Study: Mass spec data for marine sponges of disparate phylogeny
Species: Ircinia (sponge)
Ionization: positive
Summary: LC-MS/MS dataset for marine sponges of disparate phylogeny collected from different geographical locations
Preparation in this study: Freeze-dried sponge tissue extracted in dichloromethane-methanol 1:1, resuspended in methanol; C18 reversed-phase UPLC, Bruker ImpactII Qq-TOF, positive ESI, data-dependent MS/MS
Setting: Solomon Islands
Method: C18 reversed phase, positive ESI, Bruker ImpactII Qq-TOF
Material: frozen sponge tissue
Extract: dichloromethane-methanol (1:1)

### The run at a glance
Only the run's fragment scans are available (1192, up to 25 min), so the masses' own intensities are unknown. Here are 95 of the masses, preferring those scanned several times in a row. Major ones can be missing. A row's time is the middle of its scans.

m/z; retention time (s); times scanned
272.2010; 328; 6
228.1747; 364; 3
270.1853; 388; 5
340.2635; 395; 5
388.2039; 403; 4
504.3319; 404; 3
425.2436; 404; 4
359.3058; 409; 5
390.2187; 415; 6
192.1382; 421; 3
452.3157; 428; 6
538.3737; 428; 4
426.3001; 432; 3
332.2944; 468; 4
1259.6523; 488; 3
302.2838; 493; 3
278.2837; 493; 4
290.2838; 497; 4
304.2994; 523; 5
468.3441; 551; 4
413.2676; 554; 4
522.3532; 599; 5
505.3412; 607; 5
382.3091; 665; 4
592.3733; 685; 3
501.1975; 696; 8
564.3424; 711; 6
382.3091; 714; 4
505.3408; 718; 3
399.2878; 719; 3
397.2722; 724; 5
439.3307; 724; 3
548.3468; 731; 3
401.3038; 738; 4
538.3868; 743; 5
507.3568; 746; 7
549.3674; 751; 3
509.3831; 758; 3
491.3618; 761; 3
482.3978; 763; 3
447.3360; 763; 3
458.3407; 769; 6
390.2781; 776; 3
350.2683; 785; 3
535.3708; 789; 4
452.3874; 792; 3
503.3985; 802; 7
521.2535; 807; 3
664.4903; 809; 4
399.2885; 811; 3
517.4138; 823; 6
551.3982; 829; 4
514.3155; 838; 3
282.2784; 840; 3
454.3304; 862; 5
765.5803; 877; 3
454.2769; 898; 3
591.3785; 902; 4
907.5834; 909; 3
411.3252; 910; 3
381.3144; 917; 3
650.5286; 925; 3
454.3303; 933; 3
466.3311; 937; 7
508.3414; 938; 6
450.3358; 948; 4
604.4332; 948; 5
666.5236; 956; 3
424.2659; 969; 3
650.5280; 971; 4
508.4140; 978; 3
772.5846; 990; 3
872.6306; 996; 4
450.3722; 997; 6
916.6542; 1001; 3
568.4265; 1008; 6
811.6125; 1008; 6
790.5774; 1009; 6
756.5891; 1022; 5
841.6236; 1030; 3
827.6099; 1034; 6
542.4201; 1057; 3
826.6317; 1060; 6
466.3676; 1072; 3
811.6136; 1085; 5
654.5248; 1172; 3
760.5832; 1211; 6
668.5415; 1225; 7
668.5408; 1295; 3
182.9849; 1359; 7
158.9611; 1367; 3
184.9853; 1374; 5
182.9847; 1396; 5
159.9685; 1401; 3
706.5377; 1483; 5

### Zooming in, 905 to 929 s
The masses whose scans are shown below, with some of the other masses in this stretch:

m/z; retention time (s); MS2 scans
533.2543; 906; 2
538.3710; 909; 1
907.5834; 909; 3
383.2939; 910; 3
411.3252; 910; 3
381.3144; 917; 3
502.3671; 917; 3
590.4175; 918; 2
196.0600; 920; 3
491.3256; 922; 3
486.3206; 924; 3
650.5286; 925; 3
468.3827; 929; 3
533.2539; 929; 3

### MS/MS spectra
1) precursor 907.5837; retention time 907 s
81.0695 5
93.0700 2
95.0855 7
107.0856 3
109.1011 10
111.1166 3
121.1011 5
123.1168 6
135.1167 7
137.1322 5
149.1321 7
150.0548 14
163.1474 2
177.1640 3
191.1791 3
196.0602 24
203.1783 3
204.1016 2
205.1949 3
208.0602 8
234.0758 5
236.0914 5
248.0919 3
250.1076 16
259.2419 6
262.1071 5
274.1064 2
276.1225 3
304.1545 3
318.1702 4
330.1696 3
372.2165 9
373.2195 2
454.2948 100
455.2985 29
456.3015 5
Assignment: Possibly a dimer of the ion at 454.2948. Fragments with one fitting formula: 149.1321 C11H17+, 135.1167 C10H15+, 123.1168 C9H15+, 109.1011 C8H13+, 95.0855 C7H11+. Formula: undetermined. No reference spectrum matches.

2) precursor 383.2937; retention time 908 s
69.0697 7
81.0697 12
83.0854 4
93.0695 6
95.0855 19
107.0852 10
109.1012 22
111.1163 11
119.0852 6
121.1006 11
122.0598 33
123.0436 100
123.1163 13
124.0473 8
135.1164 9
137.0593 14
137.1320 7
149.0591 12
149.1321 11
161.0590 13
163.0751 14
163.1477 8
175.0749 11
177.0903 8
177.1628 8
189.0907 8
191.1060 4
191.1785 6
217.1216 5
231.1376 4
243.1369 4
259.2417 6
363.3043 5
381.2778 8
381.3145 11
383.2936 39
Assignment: Ion C26H39O2+, likely [M+H]+ of C26H38O2; structure open. Estimated probability 0.95. Class: Prenol lipids.
Candidates for C26H38O2 [M+H]+, with the chance of each: desmethyl tocotrienol, CC(C)=CCCC(C)=CCCC(C)=CCCC1(C)CCc2cc(O)ccc2O1, p=12% | CC(C)=CCCC(C)=CCCC(C)=CCCC1(C)CCc2cccc(O)c2O1, p=5% | CC(C)=CCCC(C)=CCC(Cc1cc(O)ccc1O)=C(C)CCC=C(C)C, p=5% | CC(C)=CCCC(C)=CCCC(C)=CCCC(C)=CCc1ccc(O)c(O)c1, p=3% | none of these, p=75%
Peaks: 69.0697: C5H9+ | 81.0697: C6H9+ | 83.0854: C6H11+ | 93.0695: C7H9+ | 95.0855: C7H11+ | 107.0852: C8H11+ | 109.1012: C8H13+ | 111.1163: C8H15+ | 119.0852: C9H11+ | 121.1006: C9H13+ | 123.0436: C7H7O2+ | 123.1163: C9H15+ | 135.1164: C10H15+ | 137.0593: C8H9O2+ | 137.1320: C10H17+ | 149.0591: C9H9O2+ | 149.1321: C11H17+ | 161.0590: C10H9O2+ | 163.0751: C10H11O2+ | 163.1477: C12H19+ | 175.0749: C11H11O2+ | 177.0903: C11H13O2+ | 177.1628: C13H21+ | 189.0907: C12H13O2+ (C14H26 lost) | 191.1060: C12H15O2+ (C14H24 lost) | 191.1785: C14H23+ (C12H16O2 lost) | 217.1216: C14H17O2+ (C12H22 lost) | 231.1376: C15H19O2+ (C11H20 lost) | 243.1369: C16H19O2+ (C10H20 lost) | 259.2417: C19H31+ (C7H8O2 lost) | 383.2936: precursor

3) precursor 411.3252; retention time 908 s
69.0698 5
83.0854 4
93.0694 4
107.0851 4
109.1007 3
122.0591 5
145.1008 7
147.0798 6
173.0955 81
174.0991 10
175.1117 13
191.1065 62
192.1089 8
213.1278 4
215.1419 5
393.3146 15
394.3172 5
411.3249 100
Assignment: Ion formula C28H43O2+; adduct and structure open. Estimated probability 1.00. Class: Steroids and steroid derivatives.
Peaks: 69.0698: C5H9+ | 83.0854: C6H11+ | 93.0694: C7H9+ | 107.0851: C8H11+ | 109.1007: C8H13+ | 145.1008: C11H13+ | 147.0798: C10H11O+ | 173.0955: C12H13O+ | 175.1117: C12H15O+ | 191.1065: C12H15O2+ | 213.1278: C15H17O+ (C13H26O lost) | 215.1419: C15H19O+ (C13H24O lost) | 393.3146: C28H41O+ (H2O lost) | 411.3249: precursor

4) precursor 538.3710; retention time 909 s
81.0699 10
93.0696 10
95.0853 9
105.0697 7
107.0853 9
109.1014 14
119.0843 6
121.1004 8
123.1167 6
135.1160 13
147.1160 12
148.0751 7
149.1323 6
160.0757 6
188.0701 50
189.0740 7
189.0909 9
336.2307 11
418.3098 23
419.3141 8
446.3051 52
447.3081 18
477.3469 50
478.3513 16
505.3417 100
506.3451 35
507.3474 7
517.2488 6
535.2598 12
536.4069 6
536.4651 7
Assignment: Ion C33H49N2O4+, likely [M+H]+ of C33H48N2O4; structure open. What was isolated is the M+1 isotope of that ion. Estimated probability 0.85.

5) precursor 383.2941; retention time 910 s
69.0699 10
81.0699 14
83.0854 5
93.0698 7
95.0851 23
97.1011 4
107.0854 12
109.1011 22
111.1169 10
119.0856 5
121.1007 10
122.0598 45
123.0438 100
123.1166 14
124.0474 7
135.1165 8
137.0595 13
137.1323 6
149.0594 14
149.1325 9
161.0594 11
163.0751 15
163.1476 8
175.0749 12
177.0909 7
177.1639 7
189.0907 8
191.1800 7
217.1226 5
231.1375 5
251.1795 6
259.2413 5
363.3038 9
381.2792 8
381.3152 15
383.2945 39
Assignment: Ion C26H39O2+, likely [M+H]+ of C26H38O2; structure open. Estimated probability 0.95. Class: Prenol lipids.
Candidates for C26H38O2 [M+H]+, with the chance of each: desmethyl tocotrienol, CC(C)=CCCC(C)=CCCC(C)=CCCC1(C)CCc2cc(O)ccc2O1, p=12% | CC(C)=CCCC(C)=CCCC(C)=CCCC1(C)CCc2cccc(O)c2O1, p=5% | CC(C)=CCCC(C)=CCC(Cc1cc(O)ccc1O)=C(C)CCC=C(C)C, p=5% | CC(C)=CCCC(C)=CCCC(C)=CCCC(C)=CCc1ccc(O)c(O)c1, p=3% | none of these, p=75%
Peaks: 69.0699: C5H9+ | 81.0699: C6H9+ | 83.0854: C6H11+ | 93.0698: C7H9+ | 95.0851: C7H11+ | 97.1011: C7H13+ | 107.0854: C8H11+ | 109.1011: C8H13+ | 111.1169: C8H15+ | 119.0856: C9H11+ | 121.1007: C9H13+ | 123.0438: C7H7O2+ | 123.1166: C9H15+ | 135.1165: C10H15+ | 137.0595: C8H9O2+ | 137.1323: C10H17+ | 149.0594: C9H9O2+ | 149.1325: C11H17+ | 161.0594: C10H9O2+ | 163.0751: C10H11O2+ | 163.1476: C12H19+ | 175.0749: C11H11O2+ | 177.0909: C11H13O2+ | 177.1639: C13H21+ | 189.0907: C12H13O2+ (C14H26 lost) | 217.1226: C14H17O2+ (C12H22 lost) | 231.1375: C15H19O2+ (C11H20 lost) | 251.1795: C19H23+ (C7H16O2 lost) | 259.2413: C19H31+ (C7H8O2 lost) | 383.2945: precursor

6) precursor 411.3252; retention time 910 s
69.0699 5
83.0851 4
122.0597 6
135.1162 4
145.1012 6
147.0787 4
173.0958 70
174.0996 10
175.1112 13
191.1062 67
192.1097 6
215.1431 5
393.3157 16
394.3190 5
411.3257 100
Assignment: Ion formula C28H43O2+; adduct and structure open. Estimated probability 1.00.
Peaks: 69.0699: C5H9+ | 83.0851: C6H11+ | 135.1162: C10H15+ | 145.1012: C11H13+ | 173.0958: C12H13O+ | 175.1112: C12H15O+ | 191.1062: C12H15O2+ | 215.1431: C15H19O+ (C13H24O lost) | 393.3157: C28H41O+ (H2O lost) | 411.3257: precursor

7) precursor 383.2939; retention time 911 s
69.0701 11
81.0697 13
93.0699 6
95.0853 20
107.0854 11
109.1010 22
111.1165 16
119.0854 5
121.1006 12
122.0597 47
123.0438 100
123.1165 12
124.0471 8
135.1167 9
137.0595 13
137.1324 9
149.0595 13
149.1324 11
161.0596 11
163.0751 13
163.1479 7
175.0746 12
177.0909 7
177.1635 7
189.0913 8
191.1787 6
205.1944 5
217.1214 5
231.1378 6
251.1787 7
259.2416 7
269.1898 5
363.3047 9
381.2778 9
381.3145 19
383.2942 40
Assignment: Ion C26H39O2+, likely [M+H]+ of C26H38O2; structure open. Estimated probability 0.95. Class: Prenol lipids.
Candidates for C26H38O2 [M+H]+, with the chance of each: desmethyl tocotrienol, CC(C)=CCCC(C)=CCCC(C)=CCCC1(C)CCc2cc(O)ccc2O1, p=12% | CC(C)=CCCC(C)=CCCC(C)=CCCC1(C)CCc2cccc(O)c2O1, p=5% | CC(C)=CCCC(C)=CCC(Cc1cc(O)ccc1O)=C(C)CCC=C(C)C, p=5% | CC(C)=CCCC(C)=CCCC(C)=CCCC(C)=CCc1ccc(O)c(O)c1, p=3% | none of these, p=75%
Peaks: 69.0701: C5H9+ | 81.0697: C6H9+ | 93.0699: C7H9+ | 95.0853: C7H11+ | 107.0854: C8H11+ | 109.1010: C8H13+ | 111.1165: C8H15+ | 119.0854: C9H11+ | 121.1006: C9H13+ | 123.0438: C7H7O2+ | 123.1165: C9H15+ | 135.1167: C10H15+ | 137.0595: C8H9O2+ | 137.1324: C10H17+ | 149.0595: C9H9O2+ | 149.1324: C11H17+ | 161.0596: C10H9O2+ | 163.0751: C10H11O2+ | 163.1479: C12H19+ | 175.0746: C11H11O2+ | 177.0909: C11H13O2+ | 177.1635: C13H21+ | 189.0913: C12H13O2+ (C14H26 lost) | 191.1787: C14H23+ (C12H16O2 lost) | 205.1944: C15H25+ (C11H14O2 lost) | 217.1214: C14H17O2+ (C12H22 lost) | 231.1378: C15H19O2+ (C11H20 lost) | 251.1787: C19H23+ (C7H16O2 lost) | 259.2416: C19H31+ (C7H8O2 lost) | 269.1898: C19H25O+ (C7H14O lost) | 383.2942: precursor

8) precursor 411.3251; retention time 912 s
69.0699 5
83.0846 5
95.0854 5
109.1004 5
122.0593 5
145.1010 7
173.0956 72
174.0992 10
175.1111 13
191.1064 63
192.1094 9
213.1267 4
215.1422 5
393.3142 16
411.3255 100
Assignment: Ion formula C28H43O2+; adduct and structure open. Estimated probability 1.00. Class: Steroids and steroid derivatives.
Peaks: 69.0699: C5H9+ | 83.0846: C6H11+ | 95.0854: C7H11+ | 109.1004: C8H13+ | 145.1010: C11H13+ | 173.0956: C12H13O+ | 175.1111: C12H15O+ | 191.1064: C12H15O2+ | 213.1267: C15H17O+ (C13H26O lost) | 215.1422: C15H19O+ (C13H24O lost) | 393.3142: C28H41O+ (H2O lost) | 411.3255: precursor

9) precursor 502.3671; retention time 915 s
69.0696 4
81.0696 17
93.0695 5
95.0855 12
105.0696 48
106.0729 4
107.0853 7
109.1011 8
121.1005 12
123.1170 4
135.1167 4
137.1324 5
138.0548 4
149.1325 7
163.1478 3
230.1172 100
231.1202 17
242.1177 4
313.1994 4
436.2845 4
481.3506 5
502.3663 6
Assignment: Tentative formulas, best first: C34H48NO2+, score 0.63. Assuming C34H48NO2+: peaks explained: 242.1177 C15H16NO2+, 230.1172 C14H16NO2+, 149.1325 C11H17+, 138.0548 C7H8NO2+, 137.1324 C10H17+, 135.1167 C10H15+, 123.1170 C9H15+, 121.1005 C9H13+, 109.1011 C8H13+, 107.0853 C8H11+, 105.0696 C8H9+, 95.0855 C7H11+, 93.0695 C7H9+, 81.0696 C6H9+, 69.0696 C5H9+. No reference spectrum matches.

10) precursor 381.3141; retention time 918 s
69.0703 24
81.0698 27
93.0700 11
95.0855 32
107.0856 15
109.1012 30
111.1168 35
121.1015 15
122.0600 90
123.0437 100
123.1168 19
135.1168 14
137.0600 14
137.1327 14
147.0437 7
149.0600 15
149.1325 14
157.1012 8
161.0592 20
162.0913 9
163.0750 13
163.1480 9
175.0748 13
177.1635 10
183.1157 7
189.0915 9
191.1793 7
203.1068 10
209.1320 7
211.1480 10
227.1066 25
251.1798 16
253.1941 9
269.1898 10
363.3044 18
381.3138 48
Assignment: Ion formula probably C27H41O+. Estimated probability 0.86.
Candidates for C27H44O3 [M+H-2H2O]+, with the chance of each: Calcitriol, C=C1C(=CC=C2CCCC3(C)C2CCC3C(C)CCCC(C)(C)O)CC(O)CC1O, p=11% | none of these, p=89%
Peaks: 69.0703: C5H9+ | 81.0698: C6H9+ | 93.0700: C7H9+ | 95.0855: C7H11+ | 107.0856: C8H11+ | 109.1012: C8H13+ | 111.1168: C8H15+ | 121.1015: C9H13+ | 123.1168: C9H15+ | 135.1168: C10H15+ | 137.1327: C10H17+ | 149.1325: C11H17+ | 157.1012: C12H13+ | 163.1480: C12H19+ | 177.1635: C13H21+ | 183.1157: C14H15+ (C13H26O lost) | 191.1793: C14H23+ (C13H18O lost) | 209.1320: C16H17+ (C11H24O lost) | 211.1480: C16H19+ (C11H22O lost) | 251.1798: C19H23+ (C8H18O lost) | 253.1941: C19H25+ (C8H16O lost) | 269.1898: C19H25O+ (C8H16 lost) | 363.3044: C27H39+ (H2O lost) | 381.3138: precursor

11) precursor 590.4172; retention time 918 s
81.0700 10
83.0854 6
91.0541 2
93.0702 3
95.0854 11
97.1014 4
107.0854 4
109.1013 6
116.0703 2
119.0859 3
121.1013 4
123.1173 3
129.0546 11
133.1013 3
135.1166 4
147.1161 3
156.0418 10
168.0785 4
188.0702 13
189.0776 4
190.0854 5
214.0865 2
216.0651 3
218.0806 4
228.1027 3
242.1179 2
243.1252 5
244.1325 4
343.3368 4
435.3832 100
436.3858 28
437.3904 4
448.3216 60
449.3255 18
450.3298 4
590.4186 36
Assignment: Ion formula probably C31H61NO7P+. Estimated probability 0.63.
Peaks: 81.0700: C6H9+ | 83.0854: C6H11+ | 95.0854: C7H11+ | 109.1013: C8H13+ | 121.1013: C9H13+ | 129.0546: C6H9O3+ | 156.0418: C3H11NO4P+ | 188.0702: C11H10NO2+ | 190.0854: C11H12NO2+ | 435.3832: C28H51O3+ (C3H10NO4P lost) | 590.4186: precursor

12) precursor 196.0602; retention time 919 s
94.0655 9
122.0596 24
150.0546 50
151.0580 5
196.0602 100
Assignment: Ion C9H10NO4+, likely [M+H]+ of C9H9NO4; structure open. Estimated probability 0.98.
Candidates for C9H9NO4 [M+H]+, with the chance of each: Leucodopachrome, O=C(O)C1Cc2cc(O)c(O)cc2N1, p=13% | none of these, p=87%
Peaks: 94.0655: C6H8N+ (C3H2O4 lost) | 122.0596: C7H8NO+ (C2H2O3 lost) | 150.0546: C8H8NO2+ (CH2O2 lost) | 196.0602: precursor

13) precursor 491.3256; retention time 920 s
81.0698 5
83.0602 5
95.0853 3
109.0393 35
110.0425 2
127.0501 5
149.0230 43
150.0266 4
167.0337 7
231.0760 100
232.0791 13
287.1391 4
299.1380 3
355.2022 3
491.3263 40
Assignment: Ion C31H43N2O3+, likely [M+H]+ of C31H42N2O3; structure open. Estimated probability 0.99.
Peaks: 81.0698: C6H9+ | 83.0602: C4H7N2+ | 109.0393: C5H5N2O+ | 127.0501: C5H7N2O2+ | 149.0230: C8H5O3+ | 231.0760: C12H11N2O3+ | 491.3263: precursor

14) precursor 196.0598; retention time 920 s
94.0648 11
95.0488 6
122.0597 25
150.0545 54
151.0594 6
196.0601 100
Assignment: Ion C9H10NO4+, likely [M+H]+ of C9H9NO4; structure open. Estimated probability 0.98.
Candidates for C9H9NO4 [M+H]+, with the chance of each: Leucodopachrome, O=C(O)C1Cc2cc(O)c(O)cc2N1, p=13% | none of these, p=87%
Peaks: 94.0648: C6H8N+ (C3H2O4 lost) | 95.0488: C6H7O+ (C3H3NO3 lost) | 122.0597: C7H8NO+ (C2H2O3 lost) | 150.0545: C8H8NO2+ (CH2O2 lost) | 196.0601: precursor

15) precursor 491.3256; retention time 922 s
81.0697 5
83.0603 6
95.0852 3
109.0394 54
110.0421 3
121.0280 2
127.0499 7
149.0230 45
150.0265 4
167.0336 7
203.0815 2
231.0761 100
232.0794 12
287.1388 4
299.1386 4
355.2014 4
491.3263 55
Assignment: Ion C31H43N2O3+, likely [M+H]+ of C31H42N2O3; structure open. Estimated probability 0.99.
Peaks: 81.0697: C6H9+ | 83.0603: C4H7N2+ | 109.0394: C5H5N2O+ | 127.0499: C5H7N2O2+ | 149.0230: C8H5O3+ | 231.0761: C12H11N2O3+ | 287.1388: C16H19N2O3+ | 491.3263: precursor

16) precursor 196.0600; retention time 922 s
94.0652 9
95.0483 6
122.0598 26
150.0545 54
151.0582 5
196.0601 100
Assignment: Ion C9H10NO4+, likely [M+H]+ of C9H9NO4; structure open. Estimated probability 0.98.
Candidates for C9H9NO4 [M+H]+, with the chance of each: Leucodopachrome, O=C(O)C1Cc2cc(O)c(O)cc2N1, p=13% | none of these, p=87%
Peaks: 94.0652: C6H8N+ (C3H2O4 lost) | 95.0483: C6H7O+ (C3H3NO3 lost) | 122.0598: C7H8NO+ (C2H2O3 lost) | 150.0545: C8H8NO2+ (CH2O2 lost) | 196.0601: precursor

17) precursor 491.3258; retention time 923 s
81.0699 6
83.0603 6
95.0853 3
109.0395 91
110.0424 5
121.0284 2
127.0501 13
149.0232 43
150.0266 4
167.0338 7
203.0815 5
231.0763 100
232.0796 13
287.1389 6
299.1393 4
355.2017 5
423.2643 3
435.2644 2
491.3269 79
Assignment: Ion C31H43N2O3+, likely [M+H]+ of C31H42N2O3; structure open. Estimated probability 0.99.
Peaks: 81.0699: C6H9+ | 83.0603: C4H7N2+ | 109.0395: C5H5N2O+ | 127.0501: C5H7N2O2+ | 149.0232: C8H5O3+ | 203.0815: C11H11N2O2+ | 231.0763: C12H11N2O3+ | 287.1389: C16H19N2O3+ | 355.2017: C21H27N2O3+ (C10H16 lost) | 491.3269: precursor

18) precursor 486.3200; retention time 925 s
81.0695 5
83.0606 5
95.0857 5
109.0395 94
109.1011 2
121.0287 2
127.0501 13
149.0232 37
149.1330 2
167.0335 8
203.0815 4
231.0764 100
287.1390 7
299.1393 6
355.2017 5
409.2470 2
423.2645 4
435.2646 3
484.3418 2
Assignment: Fragments with one fitting formula: 127.0501 C5H7N2O2+, 109.0395 C5H5N2O+, 83.0606 C4H7N2+, 81.0695 C6H9+. Formula: undetermined. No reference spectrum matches.

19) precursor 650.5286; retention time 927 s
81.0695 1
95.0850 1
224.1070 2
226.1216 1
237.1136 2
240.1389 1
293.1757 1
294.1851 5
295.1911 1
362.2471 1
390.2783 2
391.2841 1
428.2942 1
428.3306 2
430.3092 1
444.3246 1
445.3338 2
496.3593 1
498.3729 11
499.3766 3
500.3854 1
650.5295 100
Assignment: Fragments with one fitting formula: 95.0850 C7H11+, 81.0695 C6H9+. Tentative formulas, best first: C46H68NO+, score 0.24. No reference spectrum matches.

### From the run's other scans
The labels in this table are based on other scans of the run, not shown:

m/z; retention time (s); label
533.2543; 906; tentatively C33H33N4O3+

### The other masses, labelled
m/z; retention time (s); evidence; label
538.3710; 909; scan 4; perhaps an isotope peak of C33H49N2O4+
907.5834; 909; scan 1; unknown
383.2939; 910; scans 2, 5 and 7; probably C26H38O2 [M+H]+
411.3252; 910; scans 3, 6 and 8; C28H43O2+
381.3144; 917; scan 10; tentatively C27H41O+
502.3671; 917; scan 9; unknown
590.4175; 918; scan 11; tentatively C31H61NO7P+
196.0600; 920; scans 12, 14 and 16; probably C9H9NO4 [M+H]+
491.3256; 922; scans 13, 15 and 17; probably C31H42N2O3 [M+H]+
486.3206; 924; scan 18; unknown
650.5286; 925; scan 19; unknown
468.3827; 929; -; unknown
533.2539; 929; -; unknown